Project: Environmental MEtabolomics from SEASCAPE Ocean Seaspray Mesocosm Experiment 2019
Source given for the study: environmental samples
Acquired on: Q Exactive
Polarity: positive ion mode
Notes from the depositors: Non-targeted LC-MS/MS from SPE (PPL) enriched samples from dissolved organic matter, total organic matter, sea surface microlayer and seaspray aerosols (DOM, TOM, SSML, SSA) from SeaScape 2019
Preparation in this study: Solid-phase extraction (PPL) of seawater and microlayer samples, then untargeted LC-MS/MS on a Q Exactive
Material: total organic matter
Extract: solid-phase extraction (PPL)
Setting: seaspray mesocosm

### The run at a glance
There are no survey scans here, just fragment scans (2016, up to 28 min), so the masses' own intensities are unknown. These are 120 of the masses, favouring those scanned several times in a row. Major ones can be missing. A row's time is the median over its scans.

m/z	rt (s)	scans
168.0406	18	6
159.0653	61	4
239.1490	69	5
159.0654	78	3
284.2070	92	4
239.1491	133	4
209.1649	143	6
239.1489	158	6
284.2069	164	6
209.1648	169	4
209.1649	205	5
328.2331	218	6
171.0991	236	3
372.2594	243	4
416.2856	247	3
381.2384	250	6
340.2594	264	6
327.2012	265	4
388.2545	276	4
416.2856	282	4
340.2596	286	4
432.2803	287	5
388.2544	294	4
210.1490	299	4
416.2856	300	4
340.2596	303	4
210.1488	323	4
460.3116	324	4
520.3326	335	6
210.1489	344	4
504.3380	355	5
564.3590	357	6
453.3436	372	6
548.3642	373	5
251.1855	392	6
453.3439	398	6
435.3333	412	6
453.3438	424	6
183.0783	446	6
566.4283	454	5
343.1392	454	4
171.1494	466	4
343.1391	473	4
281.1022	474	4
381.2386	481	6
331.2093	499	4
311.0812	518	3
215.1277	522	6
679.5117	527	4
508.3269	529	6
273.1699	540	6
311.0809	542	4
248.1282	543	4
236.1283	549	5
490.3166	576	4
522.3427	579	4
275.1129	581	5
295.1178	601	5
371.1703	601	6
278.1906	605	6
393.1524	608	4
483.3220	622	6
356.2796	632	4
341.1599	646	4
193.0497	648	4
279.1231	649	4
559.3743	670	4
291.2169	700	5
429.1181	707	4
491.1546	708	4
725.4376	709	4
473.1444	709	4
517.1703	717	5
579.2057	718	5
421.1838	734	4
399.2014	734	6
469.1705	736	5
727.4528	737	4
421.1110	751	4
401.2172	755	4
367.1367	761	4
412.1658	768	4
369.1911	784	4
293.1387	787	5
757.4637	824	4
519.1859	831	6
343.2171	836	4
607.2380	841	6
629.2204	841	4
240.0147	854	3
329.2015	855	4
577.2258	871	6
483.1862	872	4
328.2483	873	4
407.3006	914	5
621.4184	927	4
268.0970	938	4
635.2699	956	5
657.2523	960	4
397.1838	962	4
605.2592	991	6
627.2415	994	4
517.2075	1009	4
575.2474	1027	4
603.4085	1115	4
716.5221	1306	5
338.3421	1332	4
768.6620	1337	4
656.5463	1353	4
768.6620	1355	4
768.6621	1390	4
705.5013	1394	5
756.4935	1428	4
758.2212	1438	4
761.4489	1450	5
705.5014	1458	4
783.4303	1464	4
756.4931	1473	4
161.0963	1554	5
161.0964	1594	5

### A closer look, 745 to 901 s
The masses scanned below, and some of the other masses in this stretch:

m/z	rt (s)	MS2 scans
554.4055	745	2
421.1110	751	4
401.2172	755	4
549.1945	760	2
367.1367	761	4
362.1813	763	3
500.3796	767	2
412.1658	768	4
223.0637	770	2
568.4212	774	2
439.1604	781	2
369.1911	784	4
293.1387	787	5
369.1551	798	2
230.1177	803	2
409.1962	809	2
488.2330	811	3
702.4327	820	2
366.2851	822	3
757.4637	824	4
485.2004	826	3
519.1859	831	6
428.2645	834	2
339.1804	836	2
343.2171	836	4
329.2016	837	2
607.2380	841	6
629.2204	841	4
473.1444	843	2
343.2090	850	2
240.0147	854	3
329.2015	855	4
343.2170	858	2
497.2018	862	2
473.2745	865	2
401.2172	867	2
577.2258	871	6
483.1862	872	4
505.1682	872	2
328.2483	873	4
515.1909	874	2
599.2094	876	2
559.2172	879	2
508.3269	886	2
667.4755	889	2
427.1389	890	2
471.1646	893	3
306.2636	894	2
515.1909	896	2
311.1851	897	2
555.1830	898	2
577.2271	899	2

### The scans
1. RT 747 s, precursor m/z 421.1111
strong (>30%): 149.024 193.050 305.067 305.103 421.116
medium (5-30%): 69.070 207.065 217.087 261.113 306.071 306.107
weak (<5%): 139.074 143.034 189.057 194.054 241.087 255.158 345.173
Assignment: The ion is C18H22NaO10+. This ion alone may not settle the call.

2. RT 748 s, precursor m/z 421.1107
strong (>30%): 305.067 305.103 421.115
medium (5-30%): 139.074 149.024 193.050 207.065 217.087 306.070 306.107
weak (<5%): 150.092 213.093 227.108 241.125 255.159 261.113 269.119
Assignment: C18H22NaO10+; most likely C18H22O10 as [M+Na]+. No structure assigned. This ion alone may not settle the call. Confidence 0.92.
Peak formulas, by exact mass:
- m/z 139.074 C6H12NaO2+
- m/z 149.024 C8H5O3+
- m/z 193.050 C10H9O4+
- m/z 207.065 C11H11O4+
- m/z 217.087 C13H13O3+
- m/z 305.067 C15H13O7+
- m/z 305.103 C16H17O6+
- m/z 421.115 precursor

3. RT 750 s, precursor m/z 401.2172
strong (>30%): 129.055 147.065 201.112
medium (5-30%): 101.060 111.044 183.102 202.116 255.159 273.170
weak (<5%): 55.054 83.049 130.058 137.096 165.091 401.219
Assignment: The ion is C20H33O8+. Confidence 1.00. Likely class: Carboxylic acids and derivatives.
Peak formulas, by exact mass:
- m/z 83.049 C5H7O+
- m/z 101.060 C5H9O2+
- m/z 111.044 C6H7O2+
- m/z 129.055 C6H9O3+
- m/z 147.065 C6H11O4+
- m/z 183.102 C10H15O3+
- m/z 201.112 C10H17O4+
- m/z 255.159 C14H23O4+
- m/z 273.170 C14H25O5+
- m/z 401.219 precursor

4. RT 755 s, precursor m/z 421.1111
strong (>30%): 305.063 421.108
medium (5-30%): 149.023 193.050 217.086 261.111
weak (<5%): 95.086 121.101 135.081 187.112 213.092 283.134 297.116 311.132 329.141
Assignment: Small ions: 135.081 C9H11O+, 121.101 C9H13+, 95.086 C7H11+. No formula scored well. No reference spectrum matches.

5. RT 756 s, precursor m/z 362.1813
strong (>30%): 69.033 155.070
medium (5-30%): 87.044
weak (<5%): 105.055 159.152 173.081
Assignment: C16H28NO8+; most likely C16H24O8 as [M+NH4]+. No structure assigned. Confidence 0.99.
Ranked candidates for C16H24O8 [M+NH4]+:
- CC1CC(=O)OC(C)CC(=O)OC(C)CC(=O)OC(C)CC(=O)O1 (0.48)
- CC=CC(=O)OC(C)CC(=O)OC(C)CC(=O)OC(C)CC(=O)O (in silico) (0.03)
- other (0.49)
Peak formulas, by exact mass:
- m/z 69.033 C4H5O+
- m/z 87.044 C4H7O2+
- m/z 155.070 C8H11O3+
- m/z 173.081 C8H13O4+

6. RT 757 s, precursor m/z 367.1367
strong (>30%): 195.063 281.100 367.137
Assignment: Comes out with scan 5, and together they fit one molecule, C16H24O8, as [M+NH4]+ there and [M+Na]+ here. So this ion is probably C16H24NaO8+.
Peak formulas, by exact mass:
- m/z 195.063 C8H12NaO4+
- m/z 281.100 C12H18NaO6+
- m/z 367.137 precursor

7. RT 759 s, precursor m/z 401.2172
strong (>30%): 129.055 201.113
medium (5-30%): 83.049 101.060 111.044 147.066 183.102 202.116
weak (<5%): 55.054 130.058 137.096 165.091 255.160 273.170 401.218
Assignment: The ion is C20H33O8+. Confidence 1.00. Likely class: Carboxylic acids and derivatives.
Peak formulas, by exact mass:
- m/z 83.049 C5H7O+
- m/z 101.060 C5H9O2+
- m/z 111.044 C6H7O2+
- m/z 129.055 C6H9O3+
- m/z 147.066 C6H11O4+
- m/z 183.102 C10H15O3+
- m/z 201.113 C10H17O4+
- m/z 255.160 C14H23O4+
- m/z 273.170 C14H25O5+
- m/z 401.218 precursor

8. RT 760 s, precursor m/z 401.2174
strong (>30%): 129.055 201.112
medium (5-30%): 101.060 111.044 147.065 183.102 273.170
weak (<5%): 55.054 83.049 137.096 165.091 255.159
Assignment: The ion is C20H33O8+. Confidence 1.00. Likely class: Carboxylic acids and derivatives.
Peak formulas, by exact mass:
- m/z 83.049 C5H7O+
- m/z 101.060 C5H9O2+
- m/z 111.044 C6H7O2+
- m/z 129.055 C6H9O3+
- m/z 147.065 C6H11O4+
- m/z 183.102 C10H15O3+
- m/z 201.112 C10H17O4+
- m/z 255.159 C14H23O4+
- m/z 273.170 C14H25O5+

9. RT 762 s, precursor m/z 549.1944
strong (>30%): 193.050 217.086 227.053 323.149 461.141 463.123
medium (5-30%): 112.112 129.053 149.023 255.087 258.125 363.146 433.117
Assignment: C25H34NaO12+; most likely C25H34O12 as [M+Na]+. No structure assigned. Confidence 0.88.
Peak formulas, by exact mass:
- m/z 129.053 C4H10NaO3+
- m/z 149.023 C8H5O3+
- m/z 193.050 C10H9O4+
- m/z 217.086 C13H13O3+
- m/z 227.053 C8H12NaO6+
- m/z 255.087 C12H15O6+
- m/z 258.125 C16H18O3+•
- m/z 323.149 C17H23O6+
- m/z 461.141 C21H26NaO10+

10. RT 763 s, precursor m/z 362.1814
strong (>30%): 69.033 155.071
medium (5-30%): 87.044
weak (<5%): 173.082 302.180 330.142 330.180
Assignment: C16H28NO8+; most likely C16H24O8 as [M+NH4]+. No structure assigned. Confidence 0.97.
Ranked candidates for C16H24O8 [M+NH4]+:
- CC1CC(=O)OC(C)CC(=O)OC(C)CC(=O)OC(C)CC(=O)O1 (0.48)
- CC=CC(=O)OC(C)CC(=O)OC(C)CC(=O)OC(C)CC(=O)O (in silico) (0.03)
- other (0.49)
Peak formulas, by exact mass:
- m/z 69.033 C4H5O+
- m/z 87.044 C4H7O2+
- m/z 155.071 C8H11O3+

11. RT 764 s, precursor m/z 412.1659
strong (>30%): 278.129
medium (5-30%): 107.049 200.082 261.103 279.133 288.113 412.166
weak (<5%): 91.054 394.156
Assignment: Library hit: Coelenteramide; C25H21N3O3; [M+H]+; OC(Cc1ccc(O)cc1)=Nc1ncc(-c2ccc(O)cc2)nc1Cc1ccccc1. Regioisomers cannot be ruled out by MS2. Class: Benzene and substituted derivatives.
Peak formulas, by exact mass:
- m/z 91.054 C7H7+ benzyl/tropylium
- m/z 107.049 C7H7O+ hydroxybenzyl
- m/z 200.082 C11H10N3O+
- m/z 261.103 C17H13N2O+
- m/z 278.129 C17H16N3O+
- m/z 288.113 C18H14N3O+
- m/z 394.156 C25H20N3O2+
- m/z 412.166 precursor

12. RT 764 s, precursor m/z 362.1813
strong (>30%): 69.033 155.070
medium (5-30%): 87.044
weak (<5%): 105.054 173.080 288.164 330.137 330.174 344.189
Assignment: C16H28NO8+; most likely C16H24O8 as [M+NH4]+. No structure assigned. Confidence 0.98.
Ranked candidates for C16H24O8 [M+NH4]+:
- CC1CC(=O)OC(C)CC(=O)OC(C)CC(=O)OC(C)CC(=O)O1 (0.48)
- CC=CC(=O)OC(C)CC(=O)OC(C)CC(=O)OC(C)CC(=O)O (in silico) (0.03)
- other (0.49)
Peak formulas, by exact mass:
- m/z 69.033 C4H5O+
- m/z 87.044 C4H7O2+
- m/z 155.070 C8H11O3+
- m/z 173.080 C8H13O4+

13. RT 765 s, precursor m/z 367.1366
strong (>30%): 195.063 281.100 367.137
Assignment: Elutes with scan 5, and together they fit one molecule, C16H24O8, as [M+NH4]+ there and [M+Na]+ here. So this ion is probably C16H24NaO8+.
Peak formulas, by exact mass:
- m/z 195.063 C8H12NaO4+
- m/z 281.100 C12H18NaO6+
- m/z 367.137 precursor

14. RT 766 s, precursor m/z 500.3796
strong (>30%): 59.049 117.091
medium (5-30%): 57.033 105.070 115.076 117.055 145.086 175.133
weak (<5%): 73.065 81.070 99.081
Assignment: [M+NH4]+ of C24H50O9, probably PPG (8), CC(O)COC(C)COC(C)COC(C)COC(C)COC(C)COC(C)COC(C)CO. Confidence 0.71. Likely class: Organooxygen compounds.
Ranked candidates for C24H50O9 [M+NH4]+:
- PPG (8), CC(O)COC(C)COC(C)COC(C)COC(C)COC(C)COC(C)COC(C)CO (0.71)
- CC(O)COC(C)COC(C)COC(C)COCC(C)OCC(C)OCC(C)OCC(C)O (0.06)
- other (0.23)
Peak formulas, by exact mass:
- m/z 57.033 C3H5O+
- m/z 59.049 C3H7O+
- m/z 73.065 C4H9O+
- m/z 81.070 C6H9+
- m/z 99.081 C6H11O+
- m/z 105.070 C8H9+
- m/z 115.076 C6H11O2+
- m/z 117.055 C5H9O3+
- m/z 117.091 C6H13O2+
- m/z 145.086 C7H13O3+
- m/z 175.133 C9H19O3+

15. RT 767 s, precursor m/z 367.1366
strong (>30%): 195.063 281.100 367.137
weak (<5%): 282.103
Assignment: Appears at about the same time as scan 5, and together they fit one molecule, C16H24O8, as [M+NH4]+ there and [M+Na]+ here. The ion is then C16H24NaO8+.
Peak formulas, by exact mass:
- m/z 195.063 C8H12NaO4+
- m/z 281.100 C12H18NaO6+
- m/z 367.137 precursor

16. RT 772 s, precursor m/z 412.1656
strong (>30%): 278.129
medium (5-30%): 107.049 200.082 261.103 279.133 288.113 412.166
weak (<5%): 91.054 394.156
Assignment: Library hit: Coelenteramide; C25H21N3O3; [M+H]+; OC(Cc1ccc(O)cc1)=Nc1ncc(-c2ccc(O)cc2)nc1Cc1ccccc1. Belongs to Benzenoids / Benzene and substituted derivatives.
Peak formulas, by exact mass:
- m/z 91.054 C7H7+ benzyl/tropylium
- m/z 107.049 C7H7O+ hydroxybenzyl
- m/z 200.082 C11H10N3O+
- m/z 261.103 C17H13N2O+
- m/z 278.129 C17H16N3O+
- m/z 288.113 C18H14N3O+
- m/z 394.156 C25H20N3O2+
- m/z 412.166 precursor

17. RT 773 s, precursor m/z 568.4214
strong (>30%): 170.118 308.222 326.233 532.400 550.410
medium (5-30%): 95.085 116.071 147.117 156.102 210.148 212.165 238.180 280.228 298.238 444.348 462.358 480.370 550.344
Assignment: The ion is C32H58NO7+. Confidence 0.99.
Peak formulas, by exact mass:
- m/z 95.085 C7H11+
- m/z 116.071 C5H10NO2+
- m/z 147.117 C11H15+
- m/z 156.102 C8H14NO2+
- m/z 170.118 C9H16NO2+
- m/z 210.148 C12H20NO2+
- m/z 212.165 C12H22NO2+
- m/z 238.180 C14H24NO2+
- m/z 280.228 C17H30NO2+
- m/z 298.238 C17H32NO3+
- m/z 308.222 C18H30NO3+
- m/z 326.233 C18H32NO4+
- m/z 462.358 C28H48NO4+
- m/z 532.400 C32H54NO5+
- m/z 550.410 C32H56NO6+

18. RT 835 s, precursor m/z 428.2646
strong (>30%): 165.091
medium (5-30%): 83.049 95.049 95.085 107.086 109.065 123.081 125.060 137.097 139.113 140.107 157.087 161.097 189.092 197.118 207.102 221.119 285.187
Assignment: The ion is C22H38NO7+. Confidence 1.00.
Peak formulas, by exact mass:
- m/z 83.049 C5H7O+
- m/z 95.049 C6H7O+
- m/z 95.085 C7H11+
- m/z 107.086 C8H11+
- m/z 109.065 C7H9O+
- m/z 123.081 C8H11O+
- m/z 125.060 C7H9O2+
- m/z 137.097 C9H13O+
- m/z 139.113 C9H15O+
- m/z 140.107 C8H14NO+
- m/z 157.087 C8H13O3+
- m/z 161.097 C11H13O+
- m/z 165.091 C10H13O2+
- m/z 189.092 C12H13O2+
- m/z 197.118 C11H17O3+
- m/z 207.102 C12H15O3+

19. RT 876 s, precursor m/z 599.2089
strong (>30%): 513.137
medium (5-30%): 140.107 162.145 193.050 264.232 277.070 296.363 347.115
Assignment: Best ion formula, uncertain: C29H36NaO12+. Confidence 0.53.
Peak formulas, by exact mass:
- m/z 193.050 C10H9O4+
- m/z 277.070 C14H13O6+
- m/z 513.137 C24H26NaO11+

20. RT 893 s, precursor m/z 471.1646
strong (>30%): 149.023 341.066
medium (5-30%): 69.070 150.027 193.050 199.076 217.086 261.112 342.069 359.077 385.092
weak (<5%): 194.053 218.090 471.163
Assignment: Best ion formula, uncertain: C25H27O9+. Possibly formed in the source. Confidence 0.59.
Peak formulas, by exact mass:
- m/z 69.070 C5H9+
- m/z 149.023 C8H5O3+
- m/z 193.050 C10H9O4+
- m/z 199.076 C13H11O2+
- m/z 217.086 C13H13O3+
- m/z 261.112 C15H17O4+
- m/z 341.066 C18H13O7+
- m/z 359.077 C18H15O8+
- m/z 385.092 C20H17O8+
- m/z 471.163 precursor

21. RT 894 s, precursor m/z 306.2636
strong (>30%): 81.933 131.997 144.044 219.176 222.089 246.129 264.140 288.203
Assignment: Best ion formula, uncertain: C16H36NO4+. This scan alone may not settle the call.

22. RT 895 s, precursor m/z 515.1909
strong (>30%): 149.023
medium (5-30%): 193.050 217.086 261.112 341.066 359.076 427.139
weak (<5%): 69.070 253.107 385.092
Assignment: Best ion formula, uncertain: C27H31O10+. Confidence 0.57.
Peak formulas, by exact mass:
- m/z 149.023 C8H5O3+
- m/z 193.050 C10H9O4+
- m/z 217.086 C13H13O3+
- m/z 261.112 C15H17O4+
- m/z 341.066 C18H13O7+
- m/z 359.076 C18H15O8+
- m/z 427.139 C23H23O8+

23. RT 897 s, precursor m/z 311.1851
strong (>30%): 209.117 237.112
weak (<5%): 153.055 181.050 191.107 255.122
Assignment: C17H27O5+; most likely C17H26O5 as [M+H]+. No structure assigned. Confidence 0.83.
Peak formulas, by exact mass:
- m/z 153.055 C8H9O3+
- m/z 181.050 C9H9O4+
- m/z 209.117 C12H17O3+
- m/z 237.112 C13H17O4+

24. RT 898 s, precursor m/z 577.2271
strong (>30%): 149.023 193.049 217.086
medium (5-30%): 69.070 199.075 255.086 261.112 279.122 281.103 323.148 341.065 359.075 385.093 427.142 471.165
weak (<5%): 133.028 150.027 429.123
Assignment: C29H37O12+; most likely C29H36O12 as [M+H]+. No structure assigned. Confidence 0.74.
Peak formulas, by exact mass:
- m/z 69.070 C5H9+
- m/z 149.023 C8H5O3+
- m/z 193.049 C10H9O4+
- m/z 199.075 C13H11O2+
- m/z 217.086 C13H13O3+
- m/z 255.086 C12H15O6+
- m/z 261.112 C15H17O4+
- m/z 279.122 C15H19O5+
- m/z 323.148 C17H23O6+
- m/z 341.065 C18H13O7+
- m/z 385.093 C20H17O8+
- m/z 471.165 C25H27O9+

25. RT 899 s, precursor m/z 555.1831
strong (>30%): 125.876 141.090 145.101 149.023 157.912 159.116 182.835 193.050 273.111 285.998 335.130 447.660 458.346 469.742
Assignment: Best ion formula, uncertain: C27H32NaO11+. This scan alone may not settle the call.

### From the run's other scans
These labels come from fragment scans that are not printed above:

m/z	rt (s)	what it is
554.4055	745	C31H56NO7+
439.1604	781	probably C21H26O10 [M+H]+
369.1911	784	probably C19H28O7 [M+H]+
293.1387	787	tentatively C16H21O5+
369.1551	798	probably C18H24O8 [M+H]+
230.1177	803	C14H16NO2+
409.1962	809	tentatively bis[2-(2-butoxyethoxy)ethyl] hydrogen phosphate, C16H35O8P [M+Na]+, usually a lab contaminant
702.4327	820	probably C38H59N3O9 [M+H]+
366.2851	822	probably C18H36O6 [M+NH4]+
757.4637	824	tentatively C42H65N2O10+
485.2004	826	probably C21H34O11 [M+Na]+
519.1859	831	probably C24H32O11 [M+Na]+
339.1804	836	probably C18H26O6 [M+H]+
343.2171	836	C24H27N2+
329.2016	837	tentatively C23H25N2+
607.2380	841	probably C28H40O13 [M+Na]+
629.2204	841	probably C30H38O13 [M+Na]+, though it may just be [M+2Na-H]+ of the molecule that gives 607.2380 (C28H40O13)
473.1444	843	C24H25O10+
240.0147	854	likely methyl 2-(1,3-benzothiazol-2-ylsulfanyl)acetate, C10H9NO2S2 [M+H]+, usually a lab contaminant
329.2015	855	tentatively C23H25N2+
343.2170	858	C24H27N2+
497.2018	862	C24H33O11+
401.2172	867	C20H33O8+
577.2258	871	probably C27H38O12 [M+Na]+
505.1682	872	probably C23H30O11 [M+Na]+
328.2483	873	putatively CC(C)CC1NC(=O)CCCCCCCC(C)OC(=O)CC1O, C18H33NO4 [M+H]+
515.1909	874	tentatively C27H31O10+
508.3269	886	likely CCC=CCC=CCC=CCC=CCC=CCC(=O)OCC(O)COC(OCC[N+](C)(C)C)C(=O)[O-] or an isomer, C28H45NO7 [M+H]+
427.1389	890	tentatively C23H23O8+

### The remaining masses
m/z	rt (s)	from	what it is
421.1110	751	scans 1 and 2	probably C18H22O10 [M+Na]+
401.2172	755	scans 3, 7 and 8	C20H33O8+
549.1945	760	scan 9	probably C25H34O12 [M+Na]+
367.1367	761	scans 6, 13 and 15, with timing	probably [M+Na]+ of the molecule that gives 362.1813 (C16H24O8)
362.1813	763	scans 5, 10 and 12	probably C16H24O8 [M+NH4]+
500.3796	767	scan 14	likely PPG (8), C24H50O9 [M+NH4]+, usually a lab contaminant
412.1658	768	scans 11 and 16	putatively Coelenteramide, C25H21N3O3 [M+H]+
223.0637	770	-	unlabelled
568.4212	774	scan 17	C32H58NO7+
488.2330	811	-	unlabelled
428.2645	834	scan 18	C22H38NO7+
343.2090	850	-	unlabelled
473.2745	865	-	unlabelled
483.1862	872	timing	probably [M+H]+ of the molecule that gives 505.1682 (C23H30O11)
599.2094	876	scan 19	tentatively C29H36NaO12+
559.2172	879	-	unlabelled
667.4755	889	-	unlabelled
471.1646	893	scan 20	tentatively C25H27O9+
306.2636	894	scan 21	tentatively C16H36NO4+
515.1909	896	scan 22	tentatively C27H31O10+
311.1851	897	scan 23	probably C17H26O5 [M+H]+
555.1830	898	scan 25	tentatively C27H32NaO11+
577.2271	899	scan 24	probably C29H36O12 [M+H]+

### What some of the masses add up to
- At 763 s, 2 masses probably come from one molecule, C16H24O8: 362.1813 [M+NH4]+ and 367.1367 [M+Na]+.
- At 872 s, 2 masses probably come from one molecule, C23H30O11: 505.1682 [M+Na]+ and 483.1862 [M+H]+.